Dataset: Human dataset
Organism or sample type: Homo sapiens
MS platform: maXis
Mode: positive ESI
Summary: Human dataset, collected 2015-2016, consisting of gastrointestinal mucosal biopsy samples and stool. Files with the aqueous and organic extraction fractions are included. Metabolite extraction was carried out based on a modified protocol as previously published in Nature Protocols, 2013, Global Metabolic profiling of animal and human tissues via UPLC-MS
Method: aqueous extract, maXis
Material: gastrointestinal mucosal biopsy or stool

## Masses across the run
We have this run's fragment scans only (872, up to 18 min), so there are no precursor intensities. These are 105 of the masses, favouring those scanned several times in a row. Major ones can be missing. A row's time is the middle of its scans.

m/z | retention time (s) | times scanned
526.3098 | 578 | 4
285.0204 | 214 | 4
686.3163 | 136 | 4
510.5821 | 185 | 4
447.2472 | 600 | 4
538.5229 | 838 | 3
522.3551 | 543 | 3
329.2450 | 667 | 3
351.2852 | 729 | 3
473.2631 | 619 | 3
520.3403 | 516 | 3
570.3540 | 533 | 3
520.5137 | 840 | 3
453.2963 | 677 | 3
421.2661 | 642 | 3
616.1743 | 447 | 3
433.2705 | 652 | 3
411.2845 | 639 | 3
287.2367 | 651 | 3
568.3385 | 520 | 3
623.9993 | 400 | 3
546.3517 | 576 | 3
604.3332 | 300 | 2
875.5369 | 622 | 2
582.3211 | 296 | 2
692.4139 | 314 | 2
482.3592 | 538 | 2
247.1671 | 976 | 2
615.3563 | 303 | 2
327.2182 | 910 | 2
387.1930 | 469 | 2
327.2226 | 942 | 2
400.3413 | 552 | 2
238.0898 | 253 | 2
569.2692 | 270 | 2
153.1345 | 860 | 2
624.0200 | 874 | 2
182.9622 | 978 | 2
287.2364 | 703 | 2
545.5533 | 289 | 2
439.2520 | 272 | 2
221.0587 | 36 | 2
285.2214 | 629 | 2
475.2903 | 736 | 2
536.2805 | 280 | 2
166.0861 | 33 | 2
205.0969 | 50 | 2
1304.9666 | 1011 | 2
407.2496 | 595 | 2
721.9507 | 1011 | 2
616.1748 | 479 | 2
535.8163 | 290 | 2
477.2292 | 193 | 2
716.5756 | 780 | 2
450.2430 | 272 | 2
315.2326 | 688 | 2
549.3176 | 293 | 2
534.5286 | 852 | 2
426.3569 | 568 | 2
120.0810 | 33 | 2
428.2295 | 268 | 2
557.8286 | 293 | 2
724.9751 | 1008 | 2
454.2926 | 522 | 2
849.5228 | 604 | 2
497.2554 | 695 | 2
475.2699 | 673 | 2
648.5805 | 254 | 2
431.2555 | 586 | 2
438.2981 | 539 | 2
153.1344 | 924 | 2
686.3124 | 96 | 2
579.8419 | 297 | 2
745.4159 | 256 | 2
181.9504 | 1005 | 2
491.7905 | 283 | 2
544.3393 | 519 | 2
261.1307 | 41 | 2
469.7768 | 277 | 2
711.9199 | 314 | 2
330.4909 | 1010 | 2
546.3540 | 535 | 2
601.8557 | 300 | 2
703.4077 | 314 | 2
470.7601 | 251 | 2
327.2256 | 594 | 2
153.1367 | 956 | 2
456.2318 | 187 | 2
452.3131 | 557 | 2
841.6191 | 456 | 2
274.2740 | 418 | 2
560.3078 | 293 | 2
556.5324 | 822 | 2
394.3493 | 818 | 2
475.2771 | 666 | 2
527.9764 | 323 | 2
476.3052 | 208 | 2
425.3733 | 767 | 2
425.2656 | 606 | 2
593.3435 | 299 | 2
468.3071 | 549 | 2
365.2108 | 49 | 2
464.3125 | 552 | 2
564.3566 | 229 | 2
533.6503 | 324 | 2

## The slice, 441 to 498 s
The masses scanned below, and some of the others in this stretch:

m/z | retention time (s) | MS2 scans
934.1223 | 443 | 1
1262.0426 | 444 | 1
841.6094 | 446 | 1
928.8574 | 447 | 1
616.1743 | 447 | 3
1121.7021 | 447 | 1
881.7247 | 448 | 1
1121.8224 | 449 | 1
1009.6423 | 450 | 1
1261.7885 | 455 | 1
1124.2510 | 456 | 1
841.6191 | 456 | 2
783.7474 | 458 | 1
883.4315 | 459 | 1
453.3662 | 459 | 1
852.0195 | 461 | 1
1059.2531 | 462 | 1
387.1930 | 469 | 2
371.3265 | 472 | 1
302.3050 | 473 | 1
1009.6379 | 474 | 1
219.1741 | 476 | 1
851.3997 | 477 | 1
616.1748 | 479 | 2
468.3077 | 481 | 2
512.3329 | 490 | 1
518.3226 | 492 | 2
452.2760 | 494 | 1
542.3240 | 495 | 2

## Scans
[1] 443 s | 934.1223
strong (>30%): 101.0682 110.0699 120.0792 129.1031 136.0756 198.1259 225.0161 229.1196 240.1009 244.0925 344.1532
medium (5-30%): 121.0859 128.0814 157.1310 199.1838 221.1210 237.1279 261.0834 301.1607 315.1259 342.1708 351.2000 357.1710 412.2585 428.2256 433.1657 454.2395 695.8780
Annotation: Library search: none. No formula scored well. By mass alone: 129.1031 C6H13N2O+, 121.0859 C5H13O3+.

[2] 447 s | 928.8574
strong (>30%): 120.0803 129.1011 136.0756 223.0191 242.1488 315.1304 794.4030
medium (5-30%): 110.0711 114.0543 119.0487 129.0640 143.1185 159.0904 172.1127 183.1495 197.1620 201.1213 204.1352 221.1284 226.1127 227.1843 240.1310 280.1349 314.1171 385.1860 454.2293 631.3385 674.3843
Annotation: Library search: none. No formula scored well. By mass alone: 172.1127 C12H14N+, 143.1185 C7H15N2O+, 120.0803 C8H10N+, 114.0543 C5H8NO2+. Often a marker: 120.0803 (phenylalanine immonium); isomers are possible.

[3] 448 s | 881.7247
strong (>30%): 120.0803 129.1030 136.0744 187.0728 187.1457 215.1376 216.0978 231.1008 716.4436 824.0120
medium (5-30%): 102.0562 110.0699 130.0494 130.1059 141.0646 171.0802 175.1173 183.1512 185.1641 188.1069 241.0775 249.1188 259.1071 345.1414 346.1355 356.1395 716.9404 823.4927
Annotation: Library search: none. No formula scored well. By mass alone: 130.0494 C5H8NO3+, 129.1030 C6H13N2O+, 120.0803 C8H10N+. Often a marker: 120.0803 (phenylalanine immonium); isomers are possible.

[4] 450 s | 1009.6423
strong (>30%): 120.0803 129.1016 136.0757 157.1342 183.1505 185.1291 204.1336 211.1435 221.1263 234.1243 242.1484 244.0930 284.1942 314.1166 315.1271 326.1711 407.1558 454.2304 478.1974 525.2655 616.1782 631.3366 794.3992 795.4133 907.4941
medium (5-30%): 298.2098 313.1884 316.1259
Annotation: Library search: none. No formula scored well. By mass alone: 157.1342 C8H17N2O+, 120.0803 C8H10N+. Often a marker: 120.0803 (phenylalanine immonium); isomers are possible.

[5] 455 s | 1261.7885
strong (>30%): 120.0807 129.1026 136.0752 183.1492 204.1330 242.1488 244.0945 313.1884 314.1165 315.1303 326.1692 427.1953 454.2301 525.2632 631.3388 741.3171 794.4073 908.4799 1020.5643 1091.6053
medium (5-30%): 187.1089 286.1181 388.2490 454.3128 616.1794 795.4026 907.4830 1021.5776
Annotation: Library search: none. No formula scored well. By mass alone: 129.1026 C6H13N2O+, 120.0807 C8H10N+. Often a marker: 120.0807 (phenylalanine immonium); isomers are possible.

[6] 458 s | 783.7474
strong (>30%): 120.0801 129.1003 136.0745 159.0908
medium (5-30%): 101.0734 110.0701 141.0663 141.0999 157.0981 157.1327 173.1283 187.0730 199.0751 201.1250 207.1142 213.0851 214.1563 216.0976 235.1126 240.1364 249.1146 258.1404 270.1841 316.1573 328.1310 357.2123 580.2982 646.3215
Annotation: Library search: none. No formula scored well. By mass alone: 159.0908 C10H11N2+, 120.0801 C8H10N+. Often a marker: 159.0908 (tryptophan immonium), 120.0801 (phenylalanine immonium); isomers are possible.

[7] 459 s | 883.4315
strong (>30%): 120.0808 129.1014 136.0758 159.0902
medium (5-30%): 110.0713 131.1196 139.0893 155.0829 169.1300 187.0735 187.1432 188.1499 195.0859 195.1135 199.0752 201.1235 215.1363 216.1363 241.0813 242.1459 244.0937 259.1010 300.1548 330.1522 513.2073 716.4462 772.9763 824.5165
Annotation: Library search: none. No formula scored well. By mass alone: 136.0758 C8H10NO+, 120.0808 C8H10N+. Often a marker: 136.0758 (tyrosine immonium), 120.0808 (phenylalanine immonium); isomers are possible.

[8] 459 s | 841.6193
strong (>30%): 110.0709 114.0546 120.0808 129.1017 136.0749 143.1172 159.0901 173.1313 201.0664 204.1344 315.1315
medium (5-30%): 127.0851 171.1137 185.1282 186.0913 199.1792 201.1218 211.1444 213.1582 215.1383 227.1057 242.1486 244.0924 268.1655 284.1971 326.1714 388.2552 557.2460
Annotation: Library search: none. No formula scored well. By mass alone: 120.0808 C8H10N+, 114.0546 C5H8NO2+. Often a marker: 120.0808 (phenylalanine immonium); isomers are possible.

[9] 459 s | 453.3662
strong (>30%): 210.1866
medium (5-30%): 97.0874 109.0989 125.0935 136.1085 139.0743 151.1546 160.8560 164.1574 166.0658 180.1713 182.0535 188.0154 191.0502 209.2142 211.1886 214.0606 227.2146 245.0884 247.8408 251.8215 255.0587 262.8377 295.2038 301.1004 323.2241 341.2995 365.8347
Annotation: Ion formula probably C26H49N2O4+. A better scan would help confirm this.

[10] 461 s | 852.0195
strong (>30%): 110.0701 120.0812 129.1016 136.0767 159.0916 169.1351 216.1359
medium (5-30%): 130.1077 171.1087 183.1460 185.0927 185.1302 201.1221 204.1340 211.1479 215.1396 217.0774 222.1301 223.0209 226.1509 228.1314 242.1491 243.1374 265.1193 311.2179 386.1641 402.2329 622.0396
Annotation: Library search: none. No formula scored well. By mass alone: 120.0812 C8H10N+. Often a marker: 120.0812 (phenylalanine immonium); isomers are possible.

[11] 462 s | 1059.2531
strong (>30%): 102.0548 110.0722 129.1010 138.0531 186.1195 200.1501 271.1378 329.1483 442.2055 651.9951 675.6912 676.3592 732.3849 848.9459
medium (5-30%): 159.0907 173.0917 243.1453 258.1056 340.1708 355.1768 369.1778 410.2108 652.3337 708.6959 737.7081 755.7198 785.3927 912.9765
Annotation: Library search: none. No formula scored well. By mass alone: 159.0907 C10H11N2+, 102.0548 C4H8NO2+. Often a marker: 159.0907 (tryptophan immonium); isomers are possible.

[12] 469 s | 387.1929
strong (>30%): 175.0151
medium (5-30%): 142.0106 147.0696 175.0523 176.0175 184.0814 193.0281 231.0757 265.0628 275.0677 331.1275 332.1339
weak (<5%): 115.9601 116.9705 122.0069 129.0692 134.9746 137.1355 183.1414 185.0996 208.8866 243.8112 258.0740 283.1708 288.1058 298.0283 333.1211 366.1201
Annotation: Ion formula probably C21H27N2O5+. A better scan would help confirm this.

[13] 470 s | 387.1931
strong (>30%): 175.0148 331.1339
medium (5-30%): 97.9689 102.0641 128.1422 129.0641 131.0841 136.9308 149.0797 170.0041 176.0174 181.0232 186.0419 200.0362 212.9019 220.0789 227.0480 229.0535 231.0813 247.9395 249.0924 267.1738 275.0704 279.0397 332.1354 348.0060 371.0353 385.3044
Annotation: Ion formula probably C21H27N2O5+. Much of the strong signal is not assigned to this ion.

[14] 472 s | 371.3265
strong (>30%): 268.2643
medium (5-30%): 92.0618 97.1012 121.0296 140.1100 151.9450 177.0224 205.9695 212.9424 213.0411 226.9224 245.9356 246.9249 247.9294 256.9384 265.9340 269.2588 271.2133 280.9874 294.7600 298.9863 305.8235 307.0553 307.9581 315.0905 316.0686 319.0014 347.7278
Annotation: Ion formula probably C21H43N2O3+. Much of the strong signal is not assigned to this ion.

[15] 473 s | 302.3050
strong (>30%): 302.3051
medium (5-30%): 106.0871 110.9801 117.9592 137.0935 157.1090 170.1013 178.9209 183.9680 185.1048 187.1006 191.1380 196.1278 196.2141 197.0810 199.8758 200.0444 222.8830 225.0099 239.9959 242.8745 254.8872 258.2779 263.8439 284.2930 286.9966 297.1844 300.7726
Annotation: The ion is C18H40NO2+.

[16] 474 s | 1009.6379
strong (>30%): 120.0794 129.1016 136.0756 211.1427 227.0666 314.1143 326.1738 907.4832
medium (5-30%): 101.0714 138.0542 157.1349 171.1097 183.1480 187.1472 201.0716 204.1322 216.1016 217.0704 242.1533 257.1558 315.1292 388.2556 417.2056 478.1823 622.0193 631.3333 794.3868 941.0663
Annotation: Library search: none. No formula scored well. By mass alone: 101.0714 C4H9N2O+.

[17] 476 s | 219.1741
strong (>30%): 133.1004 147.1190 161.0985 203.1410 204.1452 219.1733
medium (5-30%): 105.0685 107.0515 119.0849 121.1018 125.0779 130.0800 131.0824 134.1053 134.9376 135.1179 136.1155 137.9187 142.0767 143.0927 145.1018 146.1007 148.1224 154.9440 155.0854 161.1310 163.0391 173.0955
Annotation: The ion is C15H23O+.

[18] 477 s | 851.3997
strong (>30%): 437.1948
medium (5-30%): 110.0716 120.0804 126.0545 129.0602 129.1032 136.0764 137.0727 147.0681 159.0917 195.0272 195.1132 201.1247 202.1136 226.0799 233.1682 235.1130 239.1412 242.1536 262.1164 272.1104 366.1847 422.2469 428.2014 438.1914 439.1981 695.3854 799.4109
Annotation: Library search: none. No formula scored well. By mass alone: 136.0764 C8H10NO+, 120.0804 C8H10N+. Often a marker: 120.0804 (phenylalanine immonium); isomers are possible.

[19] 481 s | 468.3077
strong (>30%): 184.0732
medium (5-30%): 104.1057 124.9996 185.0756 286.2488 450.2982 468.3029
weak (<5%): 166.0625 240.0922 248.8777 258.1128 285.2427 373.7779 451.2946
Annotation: [M+H]+ of LPC 14:0, C22H46NO7P (rule-based lipid annotation). Branching and the place of the chain on the backbone are not determined.
Fragment ions:
104.1057: C5H14NO+
124.9996: C2H6O4P+
166.0625: C5H13NO3P+
184.0732: C5H15NO4P+
285.2427: C17H33O3+
450.2982: C22H45NO6P+ loss of H2O
468.3029: precursor

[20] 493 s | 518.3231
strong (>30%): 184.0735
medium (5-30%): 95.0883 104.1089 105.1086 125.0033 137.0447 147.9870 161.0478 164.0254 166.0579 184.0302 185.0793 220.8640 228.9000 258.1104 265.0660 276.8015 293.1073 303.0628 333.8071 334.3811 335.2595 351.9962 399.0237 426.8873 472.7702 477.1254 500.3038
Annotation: A weak lead: LPC 18:3, C26H48NO7P, [M+H]+.
Fragment ions:
184.0735: C5H15NO4P+

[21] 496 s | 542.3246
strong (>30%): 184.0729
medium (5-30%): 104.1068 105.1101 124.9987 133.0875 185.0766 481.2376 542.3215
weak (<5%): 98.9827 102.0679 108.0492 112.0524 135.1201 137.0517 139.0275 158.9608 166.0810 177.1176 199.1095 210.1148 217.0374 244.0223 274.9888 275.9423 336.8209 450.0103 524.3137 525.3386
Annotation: lysophosphatidylcholine; LPC 20:5; C28H48NO7P; [M+H]+.
Fragment ions:
104.1068: C5H14NO+
124.9987: C2H6O4P+
184.0729: C5H15NO4P+
542.3215: precursor

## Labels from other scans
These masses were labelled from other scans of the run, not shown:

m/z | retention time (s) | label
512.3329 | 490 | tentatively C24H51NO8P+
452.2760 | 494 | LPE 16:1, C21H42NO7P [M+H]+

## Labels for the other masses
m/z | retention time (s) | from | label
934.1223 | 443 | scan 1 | unassigned
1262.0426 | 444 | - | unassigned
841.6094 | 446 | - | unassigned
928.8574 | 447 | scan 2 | unassigned
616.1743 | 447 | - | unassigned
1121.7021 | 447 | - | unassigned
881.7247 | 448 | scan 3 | unassigned
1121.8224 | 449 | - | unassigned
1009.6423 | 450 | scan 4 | unassigned
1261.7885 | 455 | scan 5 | unassigned
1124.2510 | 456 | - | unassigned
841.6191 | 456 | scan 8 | unassigned
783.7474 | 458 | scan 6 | unassigned
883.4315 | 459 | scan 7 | unassigned
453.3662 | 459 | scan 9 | tentatively C26H49N2O4+
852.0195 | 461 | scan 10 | unassigned
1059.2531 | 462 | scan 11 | unassigned
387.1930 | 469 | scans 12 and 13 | tentatively C21H27N2O5+
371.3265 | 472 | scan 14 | tentatively C21H43N2O3+ (the spectrum may be mixed)
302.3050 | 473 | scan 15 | probably C18H40NO2+
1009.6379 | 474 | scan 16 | unassigned
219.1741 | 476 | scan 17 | probably C15H23O+
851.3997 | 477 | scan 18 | unassigned
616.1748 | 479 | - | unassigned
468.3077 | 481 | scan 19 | LPC 14:0, C22H46NO7P [M+H]+
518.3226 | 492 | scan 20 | tentatively LPC 18:3, C26H48NO7P [M+H]+
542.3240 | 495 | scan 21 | LPC 20:5, C28H48NO7P [M+H]+